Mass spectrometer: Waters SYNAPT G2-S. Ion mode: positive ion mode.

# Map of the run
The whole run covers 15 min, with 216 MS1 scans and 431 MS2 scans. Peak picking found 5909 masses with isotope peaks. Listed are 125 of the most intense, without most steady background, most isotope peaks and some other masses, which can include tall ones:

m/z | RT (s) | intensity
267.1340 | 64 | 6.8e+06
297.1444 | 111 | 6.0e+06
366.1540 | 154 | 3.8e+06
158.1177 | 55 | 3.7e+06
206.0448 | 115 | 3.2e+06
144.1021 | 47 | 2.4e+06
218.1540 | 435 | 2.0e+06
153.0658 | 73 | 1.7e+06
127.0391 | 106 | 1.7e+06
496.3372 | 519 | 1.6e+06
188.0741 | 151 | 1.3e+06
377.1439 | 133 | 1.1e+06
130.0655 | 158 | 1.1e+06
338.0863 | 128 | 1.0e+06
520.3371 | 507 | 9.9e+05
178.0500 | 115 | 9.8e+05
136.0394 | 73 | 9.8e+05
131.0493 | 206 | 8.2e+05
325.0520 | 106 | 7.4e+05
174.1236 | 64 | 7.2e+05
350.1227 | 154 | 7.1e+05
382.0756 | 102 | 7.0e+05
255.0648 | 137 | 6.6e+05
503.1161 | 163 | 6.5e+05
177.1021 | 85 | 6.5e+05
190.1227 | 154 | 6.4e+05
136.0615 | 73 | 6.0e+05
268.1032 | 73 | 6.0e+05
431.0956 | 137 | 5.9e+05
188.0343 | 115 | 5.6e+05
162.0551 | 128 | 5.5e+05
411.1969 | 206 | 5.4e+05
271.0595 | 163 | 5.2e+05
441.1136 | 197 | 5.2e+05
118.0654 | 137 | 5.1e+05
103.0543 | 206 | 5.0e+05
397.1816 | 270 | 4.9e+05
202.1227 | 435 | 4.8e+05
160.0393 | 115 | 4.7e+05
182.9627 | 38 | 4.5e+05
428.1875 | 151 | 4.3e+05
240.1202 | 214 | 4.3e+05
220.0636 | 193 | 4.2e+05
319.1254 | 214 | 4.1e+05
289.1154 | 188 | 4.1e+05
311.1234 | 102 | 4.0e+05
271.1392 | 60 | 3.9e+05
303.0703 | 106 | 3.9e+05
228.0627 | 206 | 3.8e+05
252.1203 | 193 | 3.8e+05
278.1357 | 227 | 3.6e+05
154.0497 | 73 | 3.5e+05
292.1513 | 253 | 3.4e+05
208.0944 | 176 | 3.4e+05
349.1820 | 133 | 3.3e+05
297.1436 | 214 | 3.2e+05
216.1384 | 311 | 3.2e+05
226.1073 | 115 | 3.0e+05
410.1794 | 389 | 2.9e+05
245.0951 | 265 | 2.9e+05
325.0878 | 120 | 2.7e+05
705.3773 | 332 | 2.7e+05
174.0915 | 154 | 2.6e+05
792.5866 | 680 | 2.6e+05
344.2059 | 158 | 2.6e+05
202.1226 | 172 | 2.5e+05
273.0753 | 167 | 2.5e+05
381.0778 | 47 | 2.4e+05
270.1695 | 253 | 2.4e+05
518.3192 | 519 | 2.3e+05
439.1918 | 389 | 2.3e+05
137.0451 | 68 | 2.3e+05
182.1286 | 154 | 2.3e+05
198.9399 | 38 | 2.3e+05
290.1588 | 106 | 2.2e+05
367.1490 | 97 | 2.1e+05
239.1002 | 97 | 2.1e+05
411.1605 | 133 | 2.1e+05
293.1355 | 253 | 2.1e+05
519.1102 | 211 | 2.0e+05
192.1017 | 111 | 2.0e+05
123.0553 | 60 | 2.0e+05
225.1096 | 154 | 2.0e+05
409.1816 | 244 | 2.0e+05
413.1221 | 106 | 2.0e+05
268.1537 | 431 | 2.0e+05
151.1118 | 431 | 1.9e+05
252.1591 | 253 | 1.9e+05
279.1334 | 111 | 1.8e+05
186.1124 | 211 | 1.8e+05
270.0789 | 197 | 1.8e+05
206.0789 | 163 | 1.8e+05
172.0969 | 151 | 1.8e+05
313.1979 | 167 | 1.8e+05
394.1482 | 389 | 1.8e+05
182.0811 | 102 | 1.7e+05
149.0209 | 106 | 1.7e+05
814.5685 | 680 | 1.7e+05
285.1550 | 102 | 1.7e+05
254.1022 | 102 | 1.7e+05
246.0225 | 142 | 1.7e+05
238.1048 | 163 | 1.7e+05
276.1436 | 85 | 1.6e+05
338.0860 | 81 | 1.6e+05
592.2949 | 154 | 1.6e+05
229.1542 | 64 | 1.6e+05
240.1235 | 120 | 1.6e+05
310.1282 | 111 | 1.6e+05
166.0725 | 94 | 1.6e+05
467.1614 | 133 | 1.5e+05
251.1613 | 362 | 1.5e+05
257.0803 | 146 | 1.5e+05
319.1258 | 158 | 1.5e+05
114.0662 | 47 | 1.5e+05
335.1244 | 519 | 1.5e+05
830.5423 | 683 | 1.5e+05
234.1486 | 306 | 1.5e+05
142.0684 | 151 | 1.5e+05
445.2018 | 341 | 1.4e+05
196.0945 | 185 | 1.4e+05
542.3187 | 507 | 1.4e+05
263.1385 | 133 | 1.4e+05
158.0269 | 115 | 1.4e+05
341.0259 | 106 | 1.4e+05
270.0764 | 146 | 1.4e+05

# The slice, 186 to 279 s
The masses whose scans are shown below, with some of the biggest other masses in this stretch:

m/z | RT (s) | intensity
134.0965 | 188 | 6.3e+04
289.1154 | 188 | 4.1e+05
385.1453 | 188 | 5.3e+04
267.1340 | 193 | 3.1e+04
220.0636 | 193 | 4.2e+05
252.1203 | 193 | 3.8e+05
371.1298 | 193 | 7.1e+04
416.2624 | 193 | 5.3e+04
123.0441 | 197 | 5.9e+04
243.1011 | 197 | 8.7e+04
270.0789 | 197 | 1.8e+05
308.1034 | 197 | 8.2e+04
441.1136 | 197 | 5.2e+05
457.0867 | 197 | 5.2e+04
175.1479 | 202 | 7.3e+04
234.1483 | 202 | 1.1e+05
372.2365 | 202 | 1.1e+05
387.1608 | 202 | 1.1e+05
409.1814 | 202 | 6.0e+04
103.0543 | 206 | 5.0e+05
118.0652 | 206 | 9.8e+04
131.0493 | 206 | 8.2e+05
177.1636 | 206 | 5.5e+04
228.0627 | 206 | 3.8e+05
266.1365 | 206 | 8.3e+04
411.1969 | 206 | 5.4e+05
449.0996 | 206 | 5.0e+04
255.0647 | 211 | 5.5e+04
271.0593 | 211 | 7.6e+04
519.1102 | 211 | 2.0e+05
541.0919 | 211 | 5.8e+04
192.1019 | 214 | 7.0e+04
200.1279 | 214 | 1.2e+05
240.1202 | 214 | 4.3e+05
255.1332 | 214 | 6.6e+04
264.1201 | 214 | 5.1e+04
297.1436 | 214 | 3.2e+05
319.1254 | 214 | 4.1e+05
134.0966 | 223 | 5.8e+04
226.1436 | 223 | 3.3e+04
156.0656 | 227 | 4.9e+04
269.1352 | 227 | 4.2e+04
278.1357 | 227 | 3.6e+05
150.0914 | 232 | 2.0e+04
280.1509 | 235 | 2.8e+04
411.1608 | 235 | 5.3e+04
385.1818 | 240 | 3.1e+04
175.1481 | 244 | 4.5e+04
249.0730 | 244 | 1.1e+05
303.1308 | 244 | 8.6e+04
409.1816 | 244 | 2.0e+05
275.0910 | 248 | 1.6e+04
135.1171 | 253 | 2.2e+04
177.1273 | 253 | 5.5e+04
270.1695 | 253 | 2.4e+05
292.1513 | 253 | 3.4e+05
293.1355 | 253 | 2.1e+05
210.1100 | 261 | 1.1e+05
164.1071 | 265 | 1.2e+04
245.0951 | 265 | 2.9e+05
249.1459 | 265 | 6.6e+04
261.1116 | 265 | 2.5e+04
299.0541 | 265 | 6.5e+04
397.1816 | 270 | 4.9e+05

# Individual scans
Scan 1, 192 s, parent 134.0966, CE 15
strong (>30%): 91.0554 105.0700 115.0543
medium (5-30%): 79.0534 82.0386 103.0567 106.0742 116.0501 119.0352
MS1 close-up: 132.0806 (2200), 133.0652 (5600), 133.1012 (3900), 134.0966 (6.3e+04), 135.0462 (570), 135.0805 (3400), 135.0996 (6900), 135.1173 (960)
Composition C9H12N+; not identified further. Confidence 0.99.
Peaks: 79.0534 C6H7+; 91.0554 C7H7+; 105.0700 C8H9+

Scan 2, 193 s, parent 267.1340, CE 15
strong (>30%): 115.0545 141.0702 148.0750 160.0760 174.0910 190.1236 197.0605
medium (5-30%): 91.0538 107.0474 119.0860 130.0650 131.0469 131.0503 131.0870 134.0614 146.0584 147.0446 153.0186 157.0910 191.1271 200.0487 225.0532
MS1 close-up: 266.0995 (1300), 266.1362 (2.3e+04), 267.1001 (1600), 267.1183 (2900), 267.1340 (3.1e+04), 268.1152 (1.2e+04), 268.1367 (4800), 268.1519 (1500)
Candidate ion formulas, none certain: C13H19N2O4+ 0.49. Fragments with one fitting formula: 141.0702 C11H9+, 119.0860 C9H11+, 115.0545 C9H7+.

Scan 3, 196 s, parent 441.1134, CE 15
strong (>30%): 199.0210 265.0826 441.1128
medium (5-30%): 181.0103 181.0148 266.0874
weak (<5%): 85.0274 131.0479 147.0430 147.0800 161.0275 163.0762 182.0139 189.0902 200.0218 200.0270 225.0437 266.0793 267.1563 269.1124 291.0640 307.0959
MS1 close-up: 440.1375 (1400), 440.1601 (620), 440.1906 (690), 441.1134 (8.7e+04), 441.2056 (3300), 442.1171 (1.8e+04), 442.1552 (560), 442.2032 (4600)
Ion C21H22NaO9+, likely [M+Na]+ of C21H22O9; structure open. Confidence 0.94.
Possible structures for C21H22O9 [M+Na]+ (probability): Equol 4'-O-glucuronide, O=C(O)C1OC(Oc2ccc(C3COc4cc(O)ccc4C3)cc2)C(O)C(O)C1O 0.12; Equol 7-O-glucuronide, O=C(O)C1OC(Oc2ccc3c(c2)OCC(c2ccc(O)cc2)C3)C(O)C(O)C1O 0.10; not listed 0.78
Peaks: 181.0103 C6H6NaO5+; 181.0148 C8H5O5+; 199.0210 C6H8NaO6+; 265.0826 C15H14NaO3+; 441.1128 C21H22NaO9+ precursor

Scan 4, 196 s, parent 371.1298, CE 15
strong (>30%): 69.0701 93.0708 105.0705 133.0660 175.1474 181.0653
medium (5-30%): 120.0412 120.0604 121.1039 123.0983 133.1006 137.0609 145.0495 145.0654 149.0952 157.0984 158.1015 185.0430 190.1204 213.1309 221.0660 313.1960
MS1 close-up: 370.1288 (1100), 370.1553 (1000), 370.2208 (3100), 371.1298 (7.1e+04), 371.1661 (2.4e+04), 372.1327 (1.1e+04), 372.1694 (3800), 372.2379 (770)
Fragments with one fitting formula: 105.0705 C8H9+, 93.0708 C7H9+, 69.0701 C5H9+.

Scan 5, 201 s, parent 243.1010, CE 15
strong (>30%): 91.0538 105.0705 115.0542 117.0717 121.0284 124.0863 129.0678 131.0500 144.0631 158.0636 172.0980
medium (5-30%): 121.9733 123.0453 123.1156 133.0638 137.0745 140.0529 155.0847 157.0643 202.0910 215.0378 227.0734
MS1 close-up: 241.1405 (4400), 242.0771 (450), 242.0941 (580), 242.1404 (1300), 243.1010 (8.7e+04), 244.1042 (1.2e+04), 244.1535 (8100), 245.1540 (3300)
Ion formula probably C15H15O3+. Some main peaks are unassigned, so the spectrum may be mixed.

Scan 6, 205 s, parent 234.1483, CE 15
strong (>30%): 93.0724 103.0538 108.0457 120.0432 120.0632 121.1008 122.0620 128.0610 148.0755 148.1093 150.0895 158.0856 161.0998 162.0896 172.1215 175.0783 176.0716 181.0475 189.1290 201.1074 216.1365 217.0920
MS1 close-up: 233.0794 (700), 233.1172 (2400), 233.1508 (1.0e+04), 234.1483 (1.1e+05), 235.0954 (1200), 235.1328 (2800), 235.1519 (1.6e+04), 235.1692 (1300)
Ion formula probably C14H20NO2+. Some main peaks are unassigned, so the spectrum may be mixed.

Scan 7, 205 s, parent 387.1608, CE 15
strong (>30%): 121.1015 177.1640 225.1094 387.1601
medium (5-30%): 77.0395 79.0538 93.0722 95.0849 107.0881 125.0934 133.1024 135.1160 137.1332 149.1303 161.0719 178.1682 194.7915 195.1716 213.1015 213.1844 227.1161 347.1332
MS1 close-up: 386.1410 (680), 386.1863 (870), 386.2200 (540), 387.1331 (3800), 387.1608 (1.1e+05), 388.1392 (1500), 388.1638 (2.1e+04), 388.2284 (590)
Mass differences fit C6H10O5 to 225.1094. Fragments with one fitting formula: 137.1332 C10H17+, 121.1015 C9H13+, 77.0395 C6H5+.

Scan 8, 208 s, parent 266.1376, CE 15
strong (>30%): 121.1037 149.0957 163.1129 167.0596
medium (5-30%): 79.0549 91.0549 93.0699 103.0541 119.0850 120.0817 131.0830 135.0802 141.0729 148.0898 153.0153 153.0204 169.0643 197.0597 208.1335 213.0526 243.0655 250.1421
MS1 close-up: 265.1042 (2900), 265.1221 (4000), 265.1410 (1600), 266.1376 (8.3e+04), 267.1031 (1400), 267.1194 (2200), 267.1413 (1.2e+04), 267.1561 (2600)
Ion formula probably C14H20NO4+. Confidence 0.57.
Peaks: 79.0549 C6H7+; 91.0549 C7H7+; 93.0699 C7H9+; 103.0541 C8H7+; 119.0850 C9H11+; 120.0817 C8H10N+; 135.0802 C9H11O+; 149.0957 C10H13O+; 163.1129 C11H15O+; 169.0643 C12H9O+; 208.1335 C12H18NO2+

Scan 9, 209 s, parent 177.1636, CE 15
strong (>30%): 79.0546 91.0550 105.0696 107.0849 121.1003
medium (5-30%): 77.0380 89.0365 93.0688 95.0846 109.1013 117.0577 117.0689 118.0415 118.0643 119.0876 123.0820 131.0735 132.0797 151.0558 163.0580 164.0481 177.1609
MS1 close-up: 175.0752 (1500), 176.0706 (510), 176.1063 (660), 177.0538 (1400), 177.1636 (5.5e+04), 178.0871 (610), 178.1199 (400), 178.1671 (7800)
Composition C13H21+; not identified further. Confidence 0.98.
Peaks: 77.0380 C6H5+; 79.0546 C6H7+; 91.0550 C7H7+; 93.0688 C7H9+; 95.0846 C7H11+; 105.0696 C8H9+; 107.0849 C8H11+; 109.1013 C8H13+; 121.1003 C9H13+

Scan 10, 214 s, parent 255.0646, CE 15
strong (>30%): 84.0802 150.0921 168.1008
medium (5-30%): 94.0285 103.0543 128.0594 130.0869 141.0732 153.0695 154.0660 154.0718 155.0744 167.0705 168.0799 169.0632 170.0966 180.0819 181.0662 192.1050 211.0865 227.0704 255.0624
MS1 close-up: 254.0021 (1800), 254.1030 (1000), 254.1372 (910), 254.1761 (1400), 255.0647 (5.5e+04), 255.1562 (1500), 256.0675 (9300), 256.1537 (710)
Mass differences fit CO to 227.0704. Fragments with one fitting formula: 103.0543 C8H7+, 84.0802 C5H10N+. Often a marker: 84.0802 (lysine or pipecolate immonium); isomers are possible.

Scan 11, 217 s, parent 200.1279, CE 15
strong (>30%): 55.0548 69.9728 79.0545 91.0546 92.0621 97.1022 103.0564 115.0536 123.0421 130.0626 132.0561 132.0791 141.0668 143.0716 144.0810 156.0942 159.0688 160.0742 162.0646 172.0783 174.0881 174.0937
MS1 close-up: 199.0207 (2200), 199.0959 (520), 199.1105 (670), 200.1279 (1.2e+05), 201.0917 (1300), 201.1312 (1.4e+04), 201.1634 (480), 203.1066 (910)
Ion formula probably C10H18NO3+. Some main peaks are unassigned, so the spectrum may be mixed.

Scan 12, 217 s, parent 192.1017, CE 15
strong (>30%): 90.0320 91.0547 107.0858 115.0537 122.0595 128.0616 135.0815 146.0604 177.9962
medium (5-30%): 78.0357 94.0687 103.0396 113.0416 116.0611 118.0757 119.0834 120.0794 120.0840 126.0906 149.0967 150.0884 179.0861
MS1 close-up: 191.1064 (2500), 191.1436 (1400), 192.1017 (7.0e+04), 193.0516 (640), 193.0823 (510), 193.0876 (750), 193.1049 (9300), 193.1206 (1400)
Ion formula probably C11H14NO2+. Some main peaks are unassigned, so the spectrum may be mixed.

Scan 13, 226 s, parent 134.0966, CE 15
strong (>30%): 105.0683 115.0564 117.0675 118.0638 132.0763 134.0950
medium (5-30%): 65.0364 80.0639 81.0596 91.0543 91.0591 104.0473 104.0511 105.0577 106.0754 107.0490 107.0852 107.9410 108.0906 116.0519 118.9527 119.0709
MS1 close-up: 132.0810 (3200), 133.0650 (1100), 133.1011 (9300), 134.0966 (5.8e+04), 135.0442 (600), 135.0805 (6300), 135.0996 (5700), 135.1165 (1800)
Ion C9H12N+, likely [M+H]+ of C9H11N; structure open.

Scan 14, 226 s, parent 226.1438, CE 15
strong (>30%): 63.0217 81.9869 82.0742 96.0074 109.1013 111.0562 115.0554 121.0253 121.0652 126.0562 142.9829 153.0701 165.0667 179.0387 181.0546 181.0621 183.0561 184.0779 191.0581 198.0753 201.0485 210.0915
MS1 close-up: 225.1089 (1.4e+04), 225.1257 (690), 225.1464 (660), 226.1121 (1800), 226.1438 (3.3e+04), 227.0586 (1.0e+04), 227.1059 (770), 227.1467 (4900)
Ion formula probably C12H20NO3+. Some main peaks are unassigned, so the spectrum may be mixed.

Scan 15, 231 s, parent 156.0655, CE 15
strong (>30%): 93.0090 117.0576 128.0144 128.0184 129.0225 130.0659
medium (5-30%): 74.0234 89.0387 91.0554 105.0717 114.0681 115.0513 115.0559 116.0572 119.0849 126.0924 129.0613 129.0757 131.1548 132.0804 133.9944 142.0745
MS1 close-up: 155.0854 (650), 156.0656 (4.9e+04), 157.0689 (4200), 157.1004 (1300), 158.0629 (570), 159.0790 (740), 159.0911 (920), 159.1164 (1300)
Fragments with one fitting formula: 89.0387 C7H5+, 74.0234 C2H4NO2+.

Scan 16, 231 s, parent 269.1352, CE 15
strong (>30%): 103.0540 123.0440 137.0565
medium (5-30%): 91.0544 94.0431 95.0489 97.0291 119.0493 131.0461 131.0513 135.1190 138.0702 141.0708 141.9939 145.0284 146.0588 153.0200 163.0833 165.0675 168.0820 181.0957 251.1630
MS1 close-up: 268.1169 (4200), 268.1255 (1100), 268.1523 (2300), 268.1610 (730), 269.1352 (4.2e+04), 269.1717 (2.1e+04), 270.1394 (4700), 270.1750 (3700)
Fragments with one fitting formula: 141.0708 C11H9+, 91.0544 C7H7+. Often a marker: 91.0544 (benzyl or tropylium); isomers are possible.

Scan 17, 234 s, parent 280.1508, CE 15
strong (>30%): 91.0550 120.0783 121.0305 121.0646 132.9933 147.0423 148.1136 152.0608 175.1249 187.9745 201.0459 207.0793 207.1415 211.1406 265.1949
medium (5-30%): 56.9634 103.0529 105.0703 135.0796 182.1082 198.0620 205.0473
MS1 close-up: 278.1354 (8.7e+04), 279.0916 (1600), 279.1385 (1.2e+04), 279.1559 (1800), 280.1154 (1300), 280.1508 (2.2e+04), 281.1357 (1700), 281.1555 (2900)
Fragments with one fitting formula: 105.0703 C8H9+, 91.0550 C7H7+. Often a marker: 91.0550 (benzyl or tropylium); isomers are possible.

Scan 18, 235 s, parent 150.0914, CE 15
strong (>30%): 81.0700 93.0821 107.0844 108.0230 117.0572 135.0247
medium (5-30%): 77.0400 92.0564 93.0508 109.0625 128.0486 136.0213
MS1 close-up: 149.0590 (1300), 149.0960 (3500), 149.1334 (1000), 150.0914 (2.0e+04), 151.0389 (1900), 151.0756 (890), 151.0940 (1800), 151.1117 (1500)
Composition C9H12NO+; not identified further. A better scan would help confirm this. Some main peaks are unassigned, so the spectrum may be mixed.

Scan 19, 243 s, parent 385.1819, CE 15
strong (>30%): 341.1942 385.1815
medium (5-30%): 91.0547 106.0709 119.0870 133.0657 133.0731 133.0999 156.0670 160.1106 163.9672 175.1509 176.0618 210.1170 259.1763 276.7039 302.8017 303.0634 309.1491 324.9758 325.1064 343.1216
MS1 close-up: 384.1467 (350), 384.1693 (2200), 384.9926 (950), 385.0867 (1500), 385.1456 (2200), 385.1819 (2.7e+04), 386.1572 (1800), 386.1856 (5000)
Mass differences fit CO2 to 341.1942. Fragments with one fitting formula: 91.0547 C7H7+. Often a marker: 91.0547 (benzyl or tropylium); isomers are possible.

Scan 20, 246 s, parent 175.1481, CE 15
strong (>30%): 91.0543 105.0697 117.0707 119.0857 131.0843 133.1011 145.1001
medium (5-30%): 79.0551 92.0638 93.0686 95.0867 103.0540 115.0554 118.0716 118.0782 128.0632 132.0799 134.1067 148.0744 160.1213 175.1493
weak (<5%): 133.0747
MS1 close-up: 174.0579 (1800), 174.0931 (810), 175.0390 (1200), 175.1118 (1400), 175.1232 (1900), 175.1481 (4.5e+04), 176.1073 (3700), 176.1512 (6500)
Composition C13H19+; not identified further. Confidence 0.99.
Peaks: 79.0551 C6H7+; 91.0543 C7H7+; 93.0686 C7H9+; 95.0867 C7H11+; 103.0540 C8H7+; 105.0697 C8H9+; 117.0707 C9H9+; 119.0857 C9H11+; 131.0843 C10H11+; 133.1011 C10H13+; 145.1001 C11H13+; 175.1493 C13H19+ precursor

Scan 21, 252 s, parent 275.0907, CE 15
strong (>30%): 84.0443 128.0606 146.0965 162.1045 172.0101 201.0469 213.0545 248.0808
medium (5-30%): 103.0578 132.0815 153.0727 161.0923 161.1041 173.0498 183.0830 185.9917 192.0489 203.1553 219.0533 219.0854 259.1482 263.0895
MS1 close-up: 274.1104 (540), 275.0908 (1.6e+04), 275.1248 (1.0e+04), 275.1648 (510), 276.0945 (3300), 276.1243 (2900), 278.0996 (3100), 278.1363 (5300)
Mass differences fit HCN to 248.0808. Fragments with one fitting formula: 132.0815 C9H10N+.

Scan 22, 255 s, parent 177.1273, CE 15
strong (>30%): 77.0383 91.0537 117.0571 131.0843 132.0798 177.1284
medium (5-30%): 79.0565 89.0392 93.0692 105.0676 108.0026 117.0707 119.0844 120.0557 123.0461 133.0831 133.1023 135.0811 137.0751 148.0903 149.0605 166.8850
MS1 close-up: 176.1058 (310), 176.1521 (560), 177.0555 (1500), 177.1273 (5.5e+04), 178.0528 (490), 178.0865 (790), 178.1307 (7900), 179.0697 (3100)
Ion formula probably C12H17O+. Some main peaks are unassigned, so the spectrum may be mixed.

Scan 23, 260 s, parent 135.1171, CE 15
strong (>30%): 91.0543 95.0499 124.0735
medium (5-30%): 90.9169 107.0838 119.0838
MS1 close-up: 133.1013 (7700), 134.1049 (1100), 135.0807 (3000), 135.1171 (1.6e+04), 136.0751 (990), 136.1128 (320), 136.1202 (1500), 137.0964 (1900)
Composition C10H15+; not identified further. Some main peaks are unassigned, so the spectrum may be mixed.

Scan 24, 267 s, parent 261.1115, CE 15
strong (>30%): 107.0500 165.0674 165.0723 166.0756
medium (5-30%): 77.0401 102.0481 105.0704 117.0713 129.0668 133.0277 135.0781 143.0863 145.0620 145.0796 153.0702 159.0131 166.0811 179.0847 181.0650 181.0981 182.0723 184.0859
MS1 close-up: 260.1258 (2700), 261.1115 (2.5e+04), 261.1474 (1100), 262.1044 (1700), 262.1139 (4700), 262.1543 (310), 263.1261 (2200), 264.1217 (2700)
Ion formula probably C15H17O4+. Some main peaks are unassigned, so the spectrum may be mixed.

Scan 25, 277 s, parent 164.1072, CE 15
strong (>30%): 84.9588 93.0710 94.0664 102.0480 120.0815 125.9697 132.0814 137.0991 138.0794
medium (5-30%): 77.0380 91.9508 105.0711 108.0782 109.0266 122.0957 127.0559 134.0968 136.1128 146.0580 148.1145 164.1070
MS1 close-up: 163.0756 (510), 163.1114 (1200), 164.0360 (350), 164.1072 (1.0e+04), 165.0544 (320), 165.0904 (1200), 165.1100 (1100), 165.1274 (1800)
Ion formula probably C10H14NO+. Confidence 0.77.
Possible structures for C10H13NO [M+H]+ (probability): 4-(dimethylamino)-2-methylbenzaldehyde, Cc1cc(N(C)C)ccc1C=O 0.11; 2-methyl-6-[(2S)-oxiran-2-yl]cyclohex-3-ene-1-carbonitrile, CC1C=CCC(C2CO2)C1C#N 0.05; 2a,3,5,6,7,8-hexahydro-2H-cyclobuta[c]indol-1-one, O=C1CC2CN=C3CCCCC132 0.04; not listed 0.80
Peaks: 77.0380 C6H5+; 93.0710 C7H9+; 94.0664 C6H8N+; 105.0711 C8H9+; 120.0815 C8H10N+; 122.0957 C8H12N+; 132.0814 C9H10N+; 134.0968 C9H12N+; 136.1128 C9H14N+; 164.1070 C10H14NO+ precursor

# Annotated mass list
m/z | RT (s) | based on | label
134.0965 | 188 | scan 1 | C9H12N+
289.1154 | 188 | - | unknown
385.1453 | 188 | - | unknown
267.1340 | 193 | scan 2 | unknown
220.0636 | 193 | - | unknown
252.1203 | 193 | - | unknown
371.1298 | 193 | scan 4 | unknown
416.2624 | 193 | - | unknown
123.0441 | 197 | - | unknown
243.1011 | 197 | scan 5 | tentatively C15H15O3+ (the spectrum may be mixed)
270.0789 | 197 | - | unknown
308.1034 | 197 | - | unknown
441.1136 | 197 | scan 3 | probably C21H22O9 [M+Na]+
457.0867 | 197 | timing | probably [M+K]+ of the molecule that gives 441.1136 (C21H22O9)
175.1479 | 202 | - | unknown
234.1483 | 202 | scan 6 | tentatively C14H20NO2+ (the spectrum may be mixed)
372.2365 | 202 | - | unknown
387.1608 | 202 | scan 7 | unknown
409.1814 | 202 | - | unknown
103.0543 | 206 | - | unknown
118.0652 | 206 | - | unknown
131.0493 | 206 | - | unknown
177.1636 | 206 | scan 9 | C13H21+
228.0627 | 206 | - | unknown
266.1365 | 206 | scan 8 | tentatively C14H20NO4+
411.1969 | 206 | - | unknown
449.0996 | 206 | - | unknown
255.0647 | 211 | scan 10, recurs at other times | unknown (perhaps background, or a peak's tail)
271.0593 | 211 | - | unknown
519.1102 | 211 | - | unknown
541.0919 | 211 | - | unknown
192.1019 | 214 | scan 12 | tentatively C11H14NO2+ (the spectrum may be mixed)
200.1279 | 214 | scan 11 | tentatively C10H18NO3+ (the spectrum may be mixed)
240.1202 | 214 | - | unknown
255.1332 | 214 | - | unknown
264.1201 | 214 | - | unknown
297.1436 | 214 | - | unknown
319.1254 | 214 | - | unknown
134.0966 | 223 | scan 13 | probably C9H11N [M+H]+
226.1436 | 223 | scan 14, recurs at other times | tentatively C12H20NO3+ (the spectrum may be mixed) (perhaps background, or a peak's tail)
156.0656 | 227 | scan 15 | unknown
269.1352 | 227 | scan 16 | unknown
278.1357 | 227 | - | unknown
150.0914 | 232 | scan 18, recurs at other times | probably C9H12NO+ (the spectrum may be mixed) (perhaps background, or a peak's tail)
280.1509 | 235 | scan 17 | unknown
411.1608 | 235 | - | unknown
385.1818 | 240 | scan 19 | unknown
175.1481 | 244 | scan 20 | C13H19+
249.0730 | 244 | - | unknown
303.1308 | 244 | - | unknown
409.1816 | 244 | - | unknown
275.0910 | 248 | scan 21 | unknown
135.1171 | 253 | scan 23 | probably C10H15+ (the spectrum may be mixed)
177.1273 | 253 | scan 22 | tentatively C12H17O+ (the spectrum may be mixed)
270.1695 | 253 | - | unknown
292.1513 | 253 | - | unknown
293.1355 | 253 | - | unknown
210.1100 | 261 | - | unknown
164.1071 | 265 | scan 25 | tentatively C10H14NO+
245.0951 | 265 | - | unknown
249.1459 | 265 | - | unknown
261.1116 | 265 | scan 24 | tentatively C15H17O4+ (the spectrum may be mixed)
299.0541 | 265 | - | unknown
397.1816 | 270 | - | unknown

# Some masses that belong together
- At 197 s, 2 masses probably come from one molecule, C21H22O9: 441.1136 [M+Na]+ and 457.0867 [M+K]+.